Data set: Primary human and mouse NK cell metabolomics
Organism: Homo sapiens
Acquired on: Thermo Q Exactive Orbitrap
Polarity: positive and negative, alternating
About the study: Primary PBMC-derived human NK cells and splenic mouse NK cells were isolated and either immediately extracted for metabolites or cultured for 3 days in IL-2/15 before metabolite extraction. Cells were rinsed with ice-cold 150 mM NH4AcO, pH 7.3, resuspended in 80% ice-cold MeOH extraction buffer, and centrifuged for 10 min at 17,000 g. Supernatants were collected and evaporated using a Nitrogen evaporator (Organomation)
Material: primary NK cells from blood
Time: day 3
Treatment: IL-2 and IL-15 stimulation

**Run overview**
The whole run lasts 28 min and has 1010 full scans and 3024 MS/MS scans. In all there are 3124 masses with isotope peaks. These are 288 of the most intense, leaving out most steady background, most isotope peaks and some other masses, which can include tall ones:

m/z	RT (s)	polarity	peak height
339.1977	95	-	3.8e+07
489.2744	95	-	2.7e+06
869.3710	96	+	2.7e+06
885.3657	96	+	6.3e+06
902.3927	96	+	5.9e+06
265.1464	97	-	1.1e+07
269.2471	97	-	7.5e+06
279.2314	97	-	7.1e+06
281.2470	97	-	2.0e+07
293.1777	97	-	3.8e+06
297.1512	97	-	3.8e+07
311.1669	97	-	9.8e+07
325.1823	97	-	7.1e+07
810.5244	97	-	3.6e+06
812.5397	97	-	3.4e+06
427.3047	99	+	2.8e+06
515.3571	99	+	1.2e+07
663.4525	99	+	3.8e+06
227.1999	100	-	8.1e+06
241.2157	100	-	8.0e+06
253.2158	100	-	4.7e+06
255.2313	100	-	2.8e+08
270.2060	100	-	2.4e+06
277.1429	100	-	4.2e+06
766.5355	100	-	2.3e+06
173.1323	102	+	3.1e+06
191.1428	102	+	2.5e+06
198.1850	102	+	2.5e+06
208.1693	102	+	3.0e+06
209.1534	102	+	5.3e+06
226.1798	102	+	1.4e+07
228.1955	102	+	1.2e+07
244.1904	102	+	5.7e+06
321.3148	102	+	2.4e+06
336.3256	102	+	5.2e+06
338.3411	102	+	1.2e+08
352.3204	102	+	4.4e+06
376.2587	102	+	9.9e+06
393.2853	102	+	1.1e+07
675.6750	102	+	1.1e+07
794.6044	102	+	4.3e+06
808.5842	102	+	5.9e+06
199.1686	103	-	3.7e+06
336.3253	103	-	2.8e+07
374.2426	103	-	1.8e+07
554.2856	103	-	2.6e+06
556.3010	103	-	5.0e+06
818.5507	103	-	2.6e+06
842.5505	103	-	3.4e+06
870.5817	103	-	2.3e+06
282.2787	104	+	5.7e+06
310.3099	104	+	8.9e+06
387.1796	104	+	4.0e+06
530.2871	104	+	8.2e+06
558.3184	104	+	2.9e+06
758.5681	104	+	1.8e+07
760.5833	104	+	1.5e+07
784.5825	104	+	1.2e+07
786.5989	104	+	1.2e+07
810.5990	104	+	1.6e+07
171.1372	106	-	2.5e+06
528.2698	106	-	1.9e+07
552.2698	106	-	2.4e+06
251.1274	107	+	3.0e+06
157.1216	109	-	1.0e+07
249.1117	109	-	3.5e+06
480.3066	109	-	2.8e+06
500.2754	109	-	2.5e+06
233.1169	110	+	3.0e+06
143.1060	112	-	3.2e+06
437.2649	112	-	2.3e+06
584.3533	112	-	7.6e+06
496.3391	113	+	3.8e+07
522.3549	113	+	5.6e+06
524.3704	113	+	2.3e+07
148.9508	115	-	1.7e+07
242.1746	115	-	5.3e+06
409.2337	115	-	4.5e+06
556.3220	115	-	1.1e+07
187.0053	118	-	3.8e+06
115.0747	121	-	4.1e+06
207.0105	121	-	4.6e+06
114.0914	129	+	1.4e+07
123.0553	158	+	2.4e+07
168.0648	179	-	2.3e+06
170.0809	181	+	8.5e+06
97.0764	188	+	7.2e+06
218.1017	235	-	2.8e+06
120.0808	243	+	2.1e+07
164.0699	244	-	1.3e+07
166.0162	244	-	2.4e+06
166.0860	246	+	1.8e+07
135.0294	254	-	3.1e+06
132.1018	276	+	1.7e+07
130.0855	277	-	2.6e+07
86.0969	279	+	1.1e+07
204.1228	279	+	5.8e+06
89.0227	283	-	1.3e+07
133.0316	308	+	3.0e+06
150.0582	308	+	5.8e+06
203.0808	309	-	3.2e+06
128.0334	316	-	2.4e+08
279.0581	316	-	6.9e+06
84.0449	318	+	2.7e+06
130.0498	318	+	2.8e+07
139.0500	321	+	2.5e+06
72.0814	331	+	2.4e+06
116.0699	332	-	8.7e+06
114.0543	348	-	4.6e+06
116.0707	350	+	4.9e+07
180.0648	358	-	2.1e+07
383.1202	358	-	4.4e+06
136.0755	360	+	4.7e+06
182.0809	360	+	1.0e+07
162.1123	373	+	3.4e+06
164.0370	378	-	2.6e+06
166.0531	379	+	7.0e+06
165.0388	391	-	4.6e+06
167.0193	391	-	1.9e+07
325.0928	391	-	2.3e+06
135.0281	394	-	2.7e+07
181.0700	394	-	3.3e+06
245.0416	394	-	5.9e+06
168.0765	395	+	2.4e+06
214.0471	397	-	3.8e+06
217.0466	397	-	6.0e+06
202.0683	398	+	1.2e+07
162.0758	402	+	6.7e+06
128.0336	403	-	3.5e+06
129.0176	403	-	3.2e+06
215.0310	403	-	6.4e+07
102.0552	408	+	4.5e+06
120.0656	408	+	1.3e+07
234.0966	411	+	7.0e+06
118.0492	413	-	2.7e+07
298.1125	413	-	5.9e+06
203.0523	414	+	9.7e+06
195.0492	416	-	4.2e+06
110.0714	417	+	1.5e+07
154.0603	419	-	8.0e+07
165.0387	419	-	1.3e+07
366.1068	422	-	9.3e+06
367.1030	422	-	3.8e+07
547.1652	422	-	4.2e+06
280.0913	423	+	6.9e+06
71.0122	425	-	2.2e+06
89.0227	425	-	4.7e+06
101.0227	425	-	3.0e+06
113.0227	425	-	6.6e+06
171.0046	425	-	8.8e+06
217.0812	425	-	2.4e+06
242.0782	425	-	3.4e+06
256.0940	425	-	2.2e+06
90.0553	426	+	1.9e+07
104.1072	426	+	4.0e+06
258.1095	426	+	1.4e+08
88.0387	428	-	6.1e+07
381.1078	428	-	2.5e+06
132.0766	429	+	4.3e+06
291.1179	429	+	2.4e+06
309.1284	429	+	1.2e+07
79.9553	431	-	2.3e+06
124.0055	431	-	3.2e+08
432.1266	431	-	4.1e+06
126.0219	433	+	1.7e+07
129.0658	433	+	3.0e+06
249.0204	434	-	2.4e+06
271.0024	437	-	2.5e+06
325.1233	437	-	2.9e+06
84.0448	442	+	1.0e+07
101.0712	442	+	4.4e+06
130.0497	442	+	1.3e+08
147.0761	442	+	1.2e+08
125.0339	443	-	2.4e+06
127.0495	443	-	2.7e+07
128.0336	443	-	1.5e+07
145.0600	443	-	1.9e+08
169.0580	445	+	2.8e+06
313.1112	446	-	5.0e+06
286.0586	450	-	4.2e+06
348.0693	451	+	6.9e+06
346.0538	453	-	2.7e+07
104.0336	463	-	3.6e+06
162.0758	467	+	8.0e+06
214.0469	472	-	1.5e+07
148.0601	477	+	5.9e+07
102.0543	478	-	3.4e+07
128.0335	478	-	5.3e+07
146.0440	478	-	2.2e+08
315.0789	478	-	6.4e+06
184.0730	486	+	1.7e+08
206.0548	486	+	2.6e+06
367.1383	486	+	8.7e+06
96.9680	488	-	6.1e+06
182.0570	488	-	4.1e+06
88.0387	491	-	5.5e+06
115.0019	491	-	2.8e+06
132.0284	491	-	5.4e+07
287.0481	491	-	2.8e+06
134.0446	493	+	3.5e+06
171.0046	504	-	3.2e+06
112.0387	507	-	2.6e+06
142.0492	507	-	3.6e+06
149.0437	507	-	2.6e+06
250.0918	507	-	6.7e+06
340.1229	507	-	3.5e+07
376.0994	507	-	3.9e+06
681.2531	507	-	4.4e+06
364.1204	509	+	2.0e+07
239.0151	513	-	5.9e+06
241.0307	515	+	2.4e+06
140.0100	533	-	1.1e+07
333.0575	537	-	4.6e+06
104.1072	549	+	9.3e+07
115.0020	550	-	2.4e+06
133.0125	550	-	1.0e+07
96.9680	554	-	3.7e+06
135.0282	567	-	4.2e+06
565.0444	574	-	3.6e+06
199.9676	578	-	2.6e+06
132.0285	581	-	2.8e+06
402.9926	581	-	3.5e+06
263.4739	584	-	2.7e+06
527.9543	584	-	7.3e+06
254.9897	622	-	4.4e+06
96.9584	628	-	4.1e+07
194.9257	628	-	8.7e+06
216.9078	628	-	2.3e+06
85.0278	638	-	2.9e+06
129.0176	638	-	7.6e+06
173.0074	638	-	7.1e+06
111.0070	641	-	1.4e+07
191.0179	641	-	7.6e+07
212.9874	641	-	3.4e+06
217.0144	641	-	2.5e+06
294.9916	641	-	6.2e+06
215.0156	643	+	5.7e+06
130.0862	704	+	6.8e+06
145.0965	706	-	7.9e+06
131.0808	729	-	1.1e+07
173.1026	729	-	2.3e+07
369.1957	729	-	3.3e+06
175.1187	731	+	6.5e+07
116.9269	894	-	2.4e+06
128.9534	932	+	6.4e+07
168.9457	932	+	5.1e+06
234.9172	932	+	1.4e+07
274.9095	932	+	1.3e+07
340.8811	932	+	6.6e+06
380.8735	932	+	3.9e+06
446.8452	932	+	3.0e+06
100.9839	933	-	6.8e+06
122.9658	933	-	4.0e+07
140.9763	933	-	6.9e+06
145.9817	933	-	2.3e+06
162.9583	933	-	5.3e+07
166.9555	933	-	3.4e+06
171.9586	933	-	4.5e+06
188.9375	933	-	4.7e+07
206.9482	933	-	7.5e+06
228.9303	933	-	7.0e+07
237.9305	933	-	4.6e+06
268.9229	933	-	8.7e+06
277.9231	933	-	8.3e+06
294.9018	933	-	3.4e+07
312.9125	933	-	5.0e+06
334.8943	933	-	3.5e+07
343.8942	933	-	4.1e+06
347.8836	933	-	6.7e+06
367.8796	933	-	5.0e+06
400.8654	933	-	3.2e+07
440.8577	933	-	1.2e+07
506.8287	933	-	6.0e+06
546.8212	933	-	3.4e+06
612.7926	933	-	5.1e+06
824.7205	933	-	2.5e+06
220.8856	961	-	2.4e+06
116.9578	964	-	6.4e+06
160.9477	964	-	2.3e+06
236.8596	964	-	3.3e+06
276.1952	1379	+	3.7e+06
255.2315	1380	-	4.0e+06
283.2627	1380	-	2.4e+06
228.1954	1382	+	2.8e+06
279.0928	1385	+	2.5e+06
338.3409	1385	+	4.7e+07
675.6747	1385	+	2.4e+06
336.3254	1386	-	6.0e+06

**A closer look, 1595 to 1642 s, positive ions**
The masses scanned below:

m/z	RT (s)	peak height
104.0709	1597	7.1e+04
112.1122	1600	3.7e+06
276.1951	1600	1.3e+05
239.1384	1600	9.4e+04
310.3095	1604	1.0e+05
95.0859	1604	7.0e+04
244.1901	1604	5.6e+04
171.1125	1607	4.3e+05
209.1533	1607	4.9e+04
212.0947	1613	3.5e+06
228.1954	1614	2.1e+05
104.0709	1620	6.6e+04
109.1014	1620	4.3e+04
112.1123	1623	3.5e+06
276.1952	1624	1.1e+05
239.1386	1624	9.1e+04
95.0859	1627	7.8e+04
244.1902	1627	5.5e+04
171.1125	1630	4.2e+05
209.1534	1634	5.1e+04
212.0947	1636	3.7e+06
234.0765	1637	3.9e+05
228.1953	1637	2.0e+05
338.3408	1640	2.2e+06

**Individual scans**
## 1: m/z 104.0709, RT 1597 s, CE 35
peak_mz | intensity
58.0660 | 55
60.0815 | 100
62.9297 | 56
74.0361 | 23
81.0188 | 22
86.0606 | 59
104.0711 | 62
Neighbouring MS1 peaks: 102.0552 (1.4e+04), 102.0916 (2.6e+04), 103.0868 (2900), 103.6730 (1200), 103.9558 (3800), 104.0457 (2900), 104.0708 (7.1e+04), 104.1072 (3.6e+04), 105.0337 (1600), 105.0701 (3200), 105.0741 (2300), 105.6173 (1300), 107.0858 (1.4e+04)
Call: C4H10NO2+; most likely C4H9NO2 as [M+H]+. No structure assigned. Estimated probability 0.94.
Assigned peaks: 58.0660: C3H8N+ (loss of CH2O2) | 60.0815: C3H10N+ (loss of CO2) | 86.0606: C4H8NO+ (loss of H2O) | 104.0711: C4H10NO2+ (precursor)
Chance of each structure for C4H9NO2 [M+H]+: 3-aminoisobutanoic acid, CC(CN)C(=O)O, p=22% | something else, p=78%

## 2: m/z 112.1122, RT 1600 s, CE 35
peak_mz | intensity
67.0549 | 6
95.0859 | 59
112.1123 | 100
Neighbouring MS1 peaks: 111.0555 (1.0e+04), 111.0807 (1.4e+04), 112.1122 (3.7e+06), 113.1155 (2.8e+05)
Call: Composition C7H14N+; not identified further. Estimated probability 1.00.
Assigned peaks: 67.0549: C5H7+ (loss of C2H7N) | 95.0859: C7H11+ (loss of NH3) | 112.1123: C7H14N+ (precursor)

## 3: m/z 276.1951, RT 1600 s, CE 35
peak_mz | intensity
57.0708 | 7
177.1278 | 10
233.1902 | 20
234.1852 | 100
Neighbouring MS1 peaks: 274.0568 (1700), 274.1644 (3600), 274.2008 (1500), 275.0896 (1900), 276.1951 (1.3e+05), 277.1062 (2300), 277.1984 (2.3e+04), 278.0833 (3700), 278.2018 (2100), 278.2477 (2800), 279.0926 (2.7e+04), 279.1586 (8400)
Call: Composition C17H26NO2+; not identified further. Estimated probability 0.99.
Assigned peaks: 57.0708: C4H9+ | 177.1278: C12H17O+ (loss of C5H9NO) | 233.1902: C16H25O+ (loss of HNCO) | 234.1852: C15H24NO+ (loss of C2H2O)

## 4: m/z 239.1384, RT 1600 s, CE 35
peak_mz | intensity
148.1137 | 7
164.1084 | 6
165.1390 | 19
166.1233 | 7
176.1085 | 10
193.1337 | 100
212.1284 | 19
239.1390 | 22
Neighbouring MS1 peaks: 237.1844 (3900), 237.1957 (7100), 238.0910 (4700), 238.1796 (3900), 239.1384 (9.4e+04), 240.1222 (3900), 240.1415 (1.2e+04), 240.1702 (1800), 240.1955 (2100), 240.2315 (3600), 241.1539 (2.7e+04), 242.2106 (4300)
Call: Composition C12H19N2O3+; not identified further. Estimated probability 0.98. Likely class: Carboxylic acids and derivatives.
Assigned peaks: 148.1137: C10H14N+ (loss of C2H5NO3) | 164.1084: C10H14NO+ (loss of C2H5NO2) | 165.1390: C10H17N2+ (loss of C2H2O3) | 166.1233: C10H16NO+ (loss of C2H3NO2) | 176.1085: C11H14NO+ (loss of CH5NO2) | 193.1337: C11H17N2O+ (loss of CH2O2) | 212.1284: C11H18NO3+ (loss of HCN) | 239.1390: C12H19N2O3+ (precursor)
Chance of each structure for C12H18N2O3 [M+H]+: O=C(O)C1C2CNCC(C2)C2CCCC(=O)N21, p=4% | 2-amino-6-(2-formyl-5-methylpyrrol-1-yl)hexanoic acid, Cc1ccc(C=O)n1CCCCC(N)C(=O)O (in silico), p=4% | O=C(O)C1CC2(CN1)CC1(CCCC1)NC2=O, p=3% | something else, p=89%

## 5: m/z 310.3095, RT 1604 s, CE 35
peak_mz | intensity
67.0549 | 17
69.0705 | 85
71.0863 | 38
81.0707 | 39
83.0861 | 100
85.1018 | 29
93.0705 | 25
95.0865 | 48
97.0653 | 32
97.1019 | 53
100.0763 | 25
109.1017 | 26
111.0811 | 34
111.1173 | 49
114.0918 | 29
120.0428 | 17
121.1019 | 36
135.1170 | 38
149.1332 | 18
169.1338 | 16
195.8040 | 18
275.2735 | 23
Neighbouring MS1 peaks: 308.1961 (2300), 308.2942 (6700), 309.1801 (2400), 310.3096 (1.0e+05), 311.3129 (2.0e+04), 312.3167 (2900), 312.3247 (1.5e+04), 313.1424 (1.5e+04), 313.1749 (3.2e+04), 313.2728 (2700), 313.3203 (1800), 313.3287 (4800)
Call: C20H40NO+; most likely C20H39NO as [M+H]+. No structure assigned. Estimated probability 0.72.
Assigned peaks: 67.0549: C5H7+ | 69.0705: C5H9+ | 71.0863: C5H11+ | 81.0707: C6H9+ | 83.0861: C6H11+ | 85.1018: C6H13+ | 93.0705: C7H9+ | 95.0865: C7H11+ | 97.0653: C6H9O+ | 97.1019: C7H13+ | 100.0763: C5H10NO+ | 109.1017: C8H13+ | 111.0811: C7H11O+ (loss of C13H29N) | 111.1173: C8H15+ (loss of C12H25NO) | 114.0918: C6H12NO+ (loss of C14H28) | 121.1019: C9H13+ | 135.1170: C10H15+ | 149.1332: C11H17+ | 275.2735: C20H35+ (loss of H2O + NH3)

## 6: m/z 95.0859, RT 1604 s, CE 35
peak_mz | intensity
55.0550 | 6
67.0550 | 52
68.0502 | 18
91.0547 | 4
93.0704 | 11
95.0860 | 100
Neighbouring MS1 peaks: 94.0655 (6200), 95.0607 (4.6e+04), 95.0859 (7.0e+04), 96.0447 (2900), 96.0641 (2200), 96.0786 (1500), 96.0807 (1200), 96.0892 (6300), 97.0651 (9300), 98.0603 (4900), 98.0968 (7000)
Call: Composition C7H11+; not identified further. Estimated probability 0.99.
Assigned peaks: 55.0550: C4H7+ (loss of C3H4) | 67.0550: C5H7+ (loss of C2H4) | 95.0860: C7H11+ (precursor)

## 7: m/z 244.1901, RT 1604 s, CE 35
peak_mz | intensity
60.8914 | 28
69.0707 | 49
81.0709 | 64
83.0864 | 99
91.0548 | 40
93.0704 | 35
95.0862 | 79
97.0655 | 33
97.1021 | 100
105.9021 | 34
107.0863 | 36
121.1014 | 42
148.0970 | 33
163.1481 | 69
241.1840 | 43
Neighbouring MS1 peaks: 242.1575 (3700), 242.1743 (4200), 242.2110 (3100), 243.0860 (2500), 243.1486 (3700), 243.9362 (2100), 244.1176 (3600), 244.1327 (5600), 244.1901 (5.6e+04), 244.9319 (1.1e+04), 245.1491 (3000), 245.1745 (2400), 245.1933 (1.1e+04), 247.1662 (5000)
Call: Composition C13H26NO3+; not identified further. Estimated probability 0.99.
Assigned peaks: 69.0707: C5H9+ (loss of C8H17NO3) | 81.0709: C6H9+ (loss of C7H17NO3) | 83.0864: C6H11+ (loss of C7H15NO3) | 91.0548: C7H7+ | 93.0704: C7H9+ | 95.0862: C7H11+ (loss of C6H15NO3) | 97.0655: C6H9O+ (loss of C7H17NO2) | 97.1021: C7H13+ (loss of C6H13NO3) | 107.0863: C8H11+ | 121.1014: C9H13+ | 148.0970: C6H14NO3+ (loss of C7H12) | 163.1481: C12H19+

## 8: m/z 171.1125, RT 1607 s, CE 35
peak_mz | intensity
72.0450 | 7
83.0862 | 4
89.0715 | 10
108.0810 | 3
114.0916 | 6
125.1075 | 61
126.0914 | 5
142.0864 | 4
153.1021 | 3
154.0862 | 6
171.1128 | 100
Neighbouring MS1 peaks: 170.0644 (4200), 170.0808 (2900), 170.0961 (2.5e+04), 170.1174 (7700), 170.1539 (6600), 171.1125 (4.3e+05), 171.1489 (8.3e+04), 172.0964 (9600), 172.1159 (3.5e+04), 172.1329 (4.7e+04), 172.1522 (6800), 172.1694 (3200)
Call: Composition C8H15N2O2+; not identified further. Estimated probability 0.99.
Assigned peaks: 72.0450: C3H6NO+ (loss of C5H9NO) | 83.0862: C6H11+ (loss of C2H4N2O2) | 89.0715: C3H9N2O+ (loss of C5H6O) | 108.0810: C7H10N+ (loss of CH5NO2) | 114.0916: C6H12NO+ (loss of C2H3NO) | 125.1075: C7H13N2+ (loss of CH2O2) | 126.0914: C7H12NO+ (loss of CH3NO) | 142.0864: C7H12NO2+ (loss of CH3N) | 153.1021: C8H13N2O+ (loss of H2O) | 154.0862: C8H12NO2+ (loss of NH3) | 171.1128: C8H15N2O2+ (precursor)

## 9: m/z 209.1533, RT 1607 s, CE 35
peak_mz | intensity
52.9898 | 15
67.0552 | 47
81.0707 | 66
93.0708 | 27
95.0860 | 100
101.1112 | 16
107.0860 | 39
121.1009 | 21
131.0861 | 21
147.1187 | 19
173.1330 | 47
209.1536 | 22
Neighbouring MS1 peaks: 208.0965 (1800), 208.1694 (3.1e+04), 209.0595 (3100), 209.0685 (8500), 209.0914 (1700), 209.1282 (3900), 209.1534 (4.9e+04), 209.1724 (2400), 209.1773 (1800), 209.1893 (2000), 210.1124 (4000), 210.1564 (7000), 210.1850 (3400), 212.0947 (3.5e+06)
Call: Composition C13H21O2+; not identified further. Estimated probability 1.00.
Assigned peaks: 67.0552: C5H7+ (loss of C8H14O2) | 81.0707: C6H9+ (loss of C7H12O2) | 93.0708: C7H9+ (loss of C6H12O2) | 95.0860: C7H11+ (loss of C6H10O2) | 107.0860: C8H11+ (loss of C5H10O2) | 121.1009: C9H13+ (loss of C4H8O2) | 131.0861: C10H11+ | 173.1330: C13H17+ (loss of 2 H2O) | 209.1536: C13H21O2+ (precursor)

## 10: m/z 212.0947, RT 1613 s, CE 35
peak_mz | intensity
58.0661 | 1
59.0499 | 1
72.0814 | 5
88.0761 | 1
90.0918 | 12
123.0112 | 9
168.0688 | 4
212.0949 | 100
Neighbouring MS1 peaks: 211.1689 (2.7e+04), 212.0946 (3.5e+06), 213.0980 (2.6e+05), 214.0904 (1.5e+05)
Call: Composition C7H18NO4S+; not identified further. Estimated probability 1.00.
Assigned peaks: 58.0661: C3H8N+ (loss of C4H10O4S) | 59.0499: C3H7O+ (loss of C4H11NO3S) | 72.0814: C4H10N+ (loss of C3H8O4S) | 88.0761: C4H10NO+ (loss of C3H8O3S) | 90.0918: C4H12NO+ (loss of C3H6O3S) | 123.0112: C3H7O3S+ (loss of C4H11NO) | 168.0688: C5H14NO3S+ (loss of C2H4O) | 212.0949: C7H18NO4S+ (precursor)

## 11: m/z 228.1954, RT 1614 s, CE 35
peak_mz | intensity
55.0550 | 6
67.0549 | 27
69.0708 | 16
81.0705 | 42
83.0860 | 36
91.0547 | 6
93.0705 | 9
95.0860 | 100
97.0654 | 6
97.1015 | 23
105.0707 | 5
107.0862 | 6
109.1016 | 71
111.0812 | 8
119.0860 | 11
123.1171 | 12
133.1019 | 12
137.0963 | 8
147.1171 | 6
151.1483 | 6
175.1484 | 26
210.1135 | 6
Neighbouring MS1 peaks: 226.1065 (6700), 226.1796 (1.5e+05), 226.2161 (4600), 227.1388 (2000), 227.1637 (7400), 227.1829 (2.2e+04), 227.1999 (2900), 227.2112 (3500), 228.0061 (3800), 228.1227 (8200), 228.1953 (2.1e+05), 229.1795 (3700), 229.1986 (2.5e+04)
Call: Composition C13H26NO2+; not identified further. Estimated probability 1.00.
Assigned peaks: 55.0550: C4H7+ (loss of C9H19NO2) | 67.0549: C5H7+ (loss of C8H19NO2) | 69.0708: C5H9+ (loss of C8H17NO2) | 81.0705: C6H9+ (loss of C7H17NO2) | 83.0860: C6H11+ (loss of C7H15NO2) | 91.0547: C7H7+ | 93.0705: C7H9+ | 95.0860: C7H11+ (loss of C6H15NO2) | 97.0654: C6H9O+ (loss of C7H17NO) | 97.1015: C7H13+ (loss of C6H13NO2) | 105.0707: C8H9+ | 107.0862: C8H11+ | 109.1016: C8H13+ (loss of C5H13NO2) | 111.0812: C7H11O+ (loss of C6H15NO) | 119.0860: C9H11+ | 123.1171: C9H15+ (loss of C4H11NO2) | 133.1019: C10H13+ | 147.1171: C11H15+ | 151.1483: C11H19+ (loss of C2H7NO2) | 175.1484: C13H19+ (loss of 2 H2O + NH3)

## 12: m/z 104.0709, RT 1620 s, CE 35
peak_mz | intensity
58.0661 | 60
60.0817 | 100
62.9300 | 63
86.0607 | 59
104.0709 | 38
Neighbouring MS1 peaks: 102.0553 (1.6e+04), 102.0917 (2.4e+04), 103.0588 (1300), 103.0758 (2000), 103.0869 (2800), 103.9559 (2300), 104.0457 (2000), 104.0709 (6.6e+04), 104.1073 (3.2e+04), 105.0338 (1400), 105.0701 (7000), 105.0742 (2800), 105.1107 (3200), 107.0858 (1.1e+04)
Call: Composition C4H10NO2+; not identified further. Estimated probability 0.97.
Assigned peaks: 58.0661: C3H8N+ (loss of CH2O2) | 60.0817: C3H10N+ (loss of CO2) | 86.0607: C4H8NO+ (loss of H2O) | 104.0709: C4H10NO2+ (precursor)

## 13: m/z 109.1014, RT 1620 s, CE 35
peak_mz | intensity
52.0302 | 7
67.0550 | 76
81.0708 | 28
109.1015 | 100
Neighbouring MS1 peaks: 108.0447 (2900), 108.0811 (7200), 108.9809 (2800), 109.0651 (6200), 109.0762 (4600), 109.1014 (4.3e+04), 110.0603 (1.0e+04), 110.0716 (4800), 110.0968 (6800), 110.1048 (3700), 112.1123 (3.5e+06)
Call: Best ion formula, uncertain: C8H13+. Estimated probability 0.86.
Assigned peaks: 67.0550: C5H7+ (loss of C3H6) | 81.0708: C6H9+ (loss of C2H4) | 109.1015: C8H13+ (precursor)

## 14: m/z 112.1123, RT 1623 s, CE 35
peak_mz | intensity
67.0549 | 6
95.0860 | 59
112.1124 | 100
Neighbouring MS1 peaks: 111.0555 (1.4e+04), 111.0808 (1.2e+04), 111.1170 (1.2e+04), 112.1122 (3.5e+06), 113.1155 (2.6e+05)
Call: Composition C7H14N+; not identified further. Estimated probability 1.00.
Assigned peaks: 67.0549: C5H7+ (loss of C2H7N) | 95.0860: C7H11+ (loss of NH3) | 112.1124: C7H14N+ (precursor)

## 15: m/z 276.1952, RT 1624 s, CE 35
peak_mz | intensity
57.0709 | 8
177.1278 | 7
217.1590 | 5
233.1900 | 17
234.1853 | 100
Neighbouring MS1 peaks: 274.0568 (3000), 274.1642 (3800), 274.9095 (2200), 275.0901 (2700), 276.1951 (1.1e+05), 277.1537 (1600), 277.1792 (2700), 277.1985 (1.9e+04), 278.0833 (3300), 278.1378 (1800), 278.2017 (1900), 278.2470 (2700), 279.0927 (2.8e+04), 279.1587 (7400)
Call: Composition C17H26NO2+; not identified further. Estimated probability 0.99.
Assigned peaks: 57.0709: C4H9+ | 177.1278: C12H17O+ (loss of C5H9NO) | 217.1590: C15H21O+ (loss of C2H5NO) | 233.1900: C16H25O+ (loss of HNCO) | 234.1853: C15H24NO+ (loss of C2H2O)

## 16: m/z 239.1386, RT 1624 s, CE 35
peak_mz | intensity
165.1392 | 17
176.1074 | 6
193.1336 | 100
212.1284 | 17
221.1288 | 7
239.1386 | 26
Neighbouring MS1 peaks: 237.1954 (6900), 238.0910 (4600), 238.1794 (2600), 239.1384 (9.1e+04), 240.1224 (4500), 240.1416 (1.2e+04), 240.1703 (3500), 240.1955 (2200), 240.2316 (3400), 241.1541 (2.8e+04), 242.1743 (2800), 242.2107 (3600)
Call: Composition C12H19N2O3+; not identified further. Estimated probability 0.98. Likely class: Carboxylic acids and derivatives.
Assigned peaks: 165.1392: C10H17N2+ (loss of C2H2O3) | 176.1074: C11H14NO+ (loss of CH5NO2) | 193.1336: C11H17N2O+ (loss of CH2O2) | 212.1284: C11H18NO3+ (loss of HCN) | 221.1288: C12H17N2O2+ (loss of H2O) | 239.1386: C12H19N2O3+ (precursor)
Chance of each structure for C12H18N2O3 [M+H]+: O=C(O)C1C2CNCC(C2)C2CCCC(=O)N21, p=4% | 2-amino-6-(2-formyl-5-methylpyrrol-1-yl)hexanoic acid, Cc1ccc(C=O)n1CCCCC(N)C(=O)O (in silico), p=4% | O=C(O)C1CC2(CN1)CC1(CCCC1)NC2=O, p=3% | something else, p=89%

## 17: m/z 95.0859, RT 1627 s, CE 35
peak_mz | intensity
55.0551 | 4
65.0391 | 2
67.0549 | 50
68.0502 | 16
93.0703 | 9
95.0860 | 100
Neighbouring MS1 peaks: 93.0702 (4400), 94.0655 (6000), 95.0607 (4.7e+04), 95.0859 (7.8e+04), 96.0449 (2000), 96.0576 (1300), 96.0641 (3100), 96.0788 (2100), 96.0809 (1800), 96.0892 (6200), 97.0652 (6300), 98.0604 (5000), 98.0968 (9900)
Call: Composition C7H11+; not identified further. Estimated probability 0.99.
Assigned peaks: 55.0551: C4H7+ (loss of C3H4) | 65.0391: C5H5+ (loss of C2H6) | 67.0549: C5H7+ (loss of C2H4) | 95.0860: C7H11+ (precursor)

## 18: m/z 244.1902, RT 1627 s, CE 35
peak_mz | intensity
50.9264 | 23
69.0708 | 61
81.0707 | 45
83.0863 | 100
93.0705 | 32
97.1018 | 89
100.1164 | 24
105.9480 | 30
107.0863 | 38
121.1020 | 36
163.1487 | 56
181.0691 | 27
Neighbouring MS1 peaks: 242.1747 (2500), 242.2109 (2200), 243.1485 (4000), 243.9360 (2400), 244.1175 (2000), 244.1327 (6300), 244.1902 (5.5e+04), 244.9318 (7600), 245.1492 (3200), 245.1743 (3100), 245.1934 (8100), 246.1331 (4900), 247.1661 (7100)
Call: Composition C13H26NO3+; not identified further. Estimated probability 0.99.
Assigned peaks: 69.0708: C5H9+ (loss of C8H17NO3) | 81.0707: C6H9+ (loss of C7H17NO3) | 83.0863: C6H11+ (loss of C7H15NO3) | 93.0705: C7H9+ | 97.1018: C7H13+ (loss of C6H13NO3) | 107.0863: C8H11+ | 121.1020: C9H13+ | 163.1487: C12H19+

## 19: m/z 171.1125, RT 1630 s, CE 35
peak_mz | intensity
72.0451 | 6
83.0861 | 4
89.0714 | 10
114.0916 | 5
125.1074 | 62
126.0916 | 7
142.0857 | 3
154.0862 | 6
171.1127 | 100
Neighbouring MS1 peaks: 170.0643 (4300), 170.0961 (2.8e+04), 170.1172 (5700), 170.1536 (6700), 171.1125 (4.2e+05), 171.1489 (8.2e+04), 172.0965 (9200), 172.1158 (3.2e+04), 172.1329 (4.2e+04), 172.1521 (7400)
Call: Composition C8H15N2O2+; not identified further. Estimated probability 0.99.
Assigned peaks: 72.0451: C3H6NO+ (loss of C5H9NO) | 83.0861: C6H11+ (loss of C2H4N2O2) | 89.0714: C3H9N2O+ (loss of C5H6O) | 114.0916: C6H12NO+ (loss of C2H3NO) | 125.1074: C7H13N2+ (loss of CH2O2) | 126.0916: C7H12NO+ (loss of CH3NO) | 142.0857: C7H12NO2+ (loss of CH3N) | 154.0862: C8H12NO2+ (loss of NH3) | 171.1127: C8H15N2O2+ (precursor)

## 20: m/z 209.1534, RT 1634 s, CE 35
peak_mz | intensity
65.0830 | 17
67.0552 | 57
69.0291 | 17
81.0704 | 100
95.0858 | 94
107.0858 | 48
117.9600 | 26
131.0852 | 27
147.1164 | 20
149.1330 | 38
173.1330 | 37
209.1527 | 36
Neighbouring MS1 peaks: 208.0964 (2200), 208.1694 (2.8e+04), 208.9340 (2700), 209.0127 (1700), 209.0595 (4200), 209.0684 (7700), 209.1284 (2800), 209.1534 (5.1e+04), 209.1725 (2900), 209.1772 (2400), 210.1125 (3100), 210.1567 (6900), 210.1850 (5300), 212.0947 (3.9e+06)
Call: Composition C13H21O2+; not identified further. Estimated probability 1.00.
Assigned peaks: 67.0552: C5H7+ (loss of C8H14O2) | 81.0704: C6H9+ (loss of C7H12O2) | 95.0858: C7H11+ (loss of C6H10O2) | 107.0858: C8H11+ (loss of C5H10O2) | 131.0852: C10H11+ | 147.1164: C11H15+ (loss of C2H6O2) | 149.1330: C11H17+ (loss of C2H4O2) | 173.1330: C13H17+ (loss of 2 H2O) | 209.1527: C13H21O2+ (precursor)

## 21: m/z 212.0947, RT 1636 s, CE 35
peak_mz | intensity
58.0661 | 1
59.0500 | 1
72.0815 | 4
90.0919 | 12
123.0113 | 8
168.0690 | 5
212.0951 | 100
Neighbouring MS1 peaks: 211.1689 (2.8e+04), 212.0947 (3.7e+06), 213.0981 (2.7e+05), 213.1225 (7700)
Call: Composition C7H18NO4S+; not identified further. Estimated probability 1.00. Likely class: Organic sulfonic acids and derivatives.
Assigned peaks: 58.0661: C3H8N+ (loss of C4H10O4S) | 59.0500: C3H7O+ (loss of C4H11NO3S) | 72.0815: C4H10N+ (loss of C3H8O4S) | 90.0919: C4H12NO+ (loss of C3H6O3S) | 123.0113: C3H7O3S+ (loss of C4H11NO) | 168.0690: C5H14NO3S+ (loss of C2H4O) | 212.0951: C7H18NO4S+ (precursor)

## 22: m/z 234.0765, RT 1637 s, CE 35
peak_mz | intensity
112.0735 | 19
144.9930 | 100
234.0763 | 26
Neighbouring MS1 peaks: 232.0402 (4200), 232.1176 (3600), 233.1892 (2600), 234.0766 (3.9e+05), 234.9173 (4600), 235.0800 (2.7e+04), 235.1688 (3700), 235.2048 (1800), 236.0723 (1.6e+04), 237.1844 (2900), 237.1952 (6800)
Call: Composition C7H17NNaO4S+; not identified further. Another ion of the same compound would help confirm this. Estimated probability 0.98.
Assigned peaks: 112.0735: C4H11NNaO+ (loss of C3H6O3S) | 144.9930: C3H6NaO3S+ (loss of C4H11NO) | 234.0763: C7H17NNaO4S+ (precursor)

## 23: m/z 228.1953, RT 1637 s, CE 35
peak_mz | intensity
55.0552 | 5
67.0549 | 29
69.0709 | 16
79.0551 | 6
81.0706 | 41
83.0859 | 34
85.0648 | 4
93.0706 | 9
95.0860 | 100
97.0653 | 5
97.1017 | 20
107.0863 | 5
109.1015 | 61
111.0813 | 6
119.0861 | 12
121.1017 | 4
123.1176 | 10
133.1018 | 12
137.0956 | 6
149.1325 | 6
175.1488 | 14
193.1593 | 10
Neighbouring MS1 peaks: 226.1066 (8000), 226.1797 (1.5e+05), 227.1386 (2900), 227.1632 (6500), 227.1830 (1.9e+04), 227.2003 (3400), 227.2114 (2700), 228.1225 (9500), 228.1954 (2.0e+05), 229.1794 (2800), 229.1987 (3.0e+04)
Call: Composition C13H26NO2+; not identified further. Estimated probability 1.00.
Assigned peaks: 55.0552: C4H7+ (loss of C9H19NO2) | 67.0549: C5H7+ (loss of C8H19NO2) | 69.0709: C5H9+ (loss of C8H17NO2) | 79.0551: C6H7+ | 81.0706: C6H9+ (loss of C7H17NO2) | 83.0859: C6H11+ (loss of C7H15NO2) | 85.0648: C5H9O+ (loss of C8H17NO) | 93.0706: C7H9+ | 95.0860: C7H11+ (loss of C6H15NO2) | 97.0653: C6H9O+ (loss of C7H17NO) | 97.1017: C7H13+ (loss of C6H13NO2) | 107.0863: C8H11+ | 109.1015: C8H13+ (loss of C5H13NO2) | 111.0813: C7H11O+ (loss of C6H15NO) | 119.0861: C9H11+ | 121.1017: C9H13+ | 123.1176: C9H15+ (loss of C4H11NO2) | 133.1018: C10H13+ | 149.1325: C11H17+ | 175.1488: C13H19+ (loss of 2 H2O + NH3) | 193.1593: C13H21O+ (loss of H2O + NH3)

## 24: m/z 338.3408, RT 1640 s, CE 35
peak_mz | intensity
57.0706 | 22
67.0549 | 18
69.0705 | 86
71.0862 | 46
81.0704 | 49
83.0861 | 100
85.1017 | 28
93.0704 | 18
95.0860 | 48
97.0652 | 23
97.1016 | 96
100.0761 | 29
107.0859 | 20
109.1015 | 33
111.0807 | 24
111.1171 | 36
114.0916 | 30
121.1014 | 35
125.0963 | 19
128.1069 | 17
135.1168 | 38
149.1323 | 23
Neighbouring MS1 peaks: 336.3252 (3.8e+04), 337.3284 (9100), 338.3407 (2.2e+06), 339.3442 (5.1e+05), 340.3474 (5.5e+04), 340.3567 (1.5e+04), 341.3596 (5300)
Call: FA 22:1 amide, C22H43NO, [M+H]+ (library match). Double-bond position and branching are not determined.
Assigned peaks: 57.0706: C4H9+ | 67.0549: C5H7+ | 69.0705: C5H9+ | 71.0862: C5H11+ | 81.0704: C6H9+ | 83.0861: C6H11+ | 85.1017: C6H13+ | 93.0704: C7H9+ | 95.0860: C7H11+ | 97.0652: C6H9O+ | 97.1016: C7H13+ | 100.0761: C5H10NO+ | 107.0859: C8H11+ | 109.1015: C8H13+ | 111.0807: C7H11O+ | 111.1171: C8H15+ | 114.0916: C6H12NO+ | 121.1014: C9H13+ | 125.0963: C8H13O+ | 128.1069: C7H14NO+ | 135.1168: C10H15+ | 149.1323: C11H17+

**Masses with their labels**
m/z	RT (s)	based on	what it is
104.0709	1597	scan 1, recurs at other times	probably C4H9NO2 [M+H]+ (perhaps background, or a peak's tail)
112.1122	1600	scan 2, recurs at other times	C7H14N+ (perhaps background, or a peak's tail)
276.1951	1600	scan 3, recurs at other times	C17H26NO2+ (perhaps background, or a peak's tail)
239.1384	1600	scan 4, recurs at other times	C12H19N2O3+ (perhaps background, or a peak's tail)
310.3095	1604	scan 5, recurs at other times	probably C20H39NO [M+H]+ (perhaps background, or a peak's tail)
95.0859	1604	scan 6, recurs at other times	C7H11+ (perhaps background, or a peak's tail)
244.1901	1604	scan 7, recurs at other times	C13H26NO3+ (perhaps background, or a peak's tail)
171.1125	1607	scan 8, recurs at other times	C8H15N2O2+ (perhaps background, or a peak's tail)
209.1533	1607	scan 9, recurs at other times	C13H21O2+ (perhaps background, or a peak's tail)
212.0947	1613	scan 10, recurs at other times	C7H18NO4S+ (perhaps background, or a peak's tail)
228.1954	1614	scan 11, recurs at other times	C13H26NO2+ (perhaps background, or a peak's tail)
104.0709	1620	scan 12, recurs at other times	C4H10NO2+ (perhaps background, or a peak's tail)
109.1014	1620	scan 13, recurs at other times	tentatively C8H13+ (perhaps background, or a peak's tail)
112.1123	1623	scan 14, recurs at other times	C7H14N+ (perhaps background, or a peak's tail)
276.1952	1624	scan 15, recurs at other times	C17H26NO2+ (perhaps background, or a peak's tail)
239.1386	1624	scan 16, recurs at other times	C12H19N2O3+ (perhaps background, or a peak's tail)
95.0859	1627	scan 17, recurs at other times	C7H11+ (perhaps background, or a peak's tail)
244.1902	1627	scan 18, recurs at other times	C13H26NO3+ (perhaps background, or a peak's tail)
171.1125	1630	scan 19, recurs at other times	C8H15N2O2+ (perhaps background, or a peak's tail)
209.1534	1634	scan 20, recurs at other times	C13H21O2+ (perhaps background, or a peak's tail)
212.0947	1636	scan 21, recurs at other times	C7H18NO4S+ (perhaps background, or a peak's tail)
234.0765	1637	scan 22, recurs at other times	probably C7H17NNaO4S+ (perhaps background, or a peak's tail)
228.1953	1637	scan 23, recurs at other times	C13H26NO2+ (perhaps background, or a peak's tail)
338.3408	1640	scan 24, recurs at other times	putatively FA 22:1 amide, C22H43NO [M+H]+, usually a lab contaminant (perhaps background, or a peak's tail)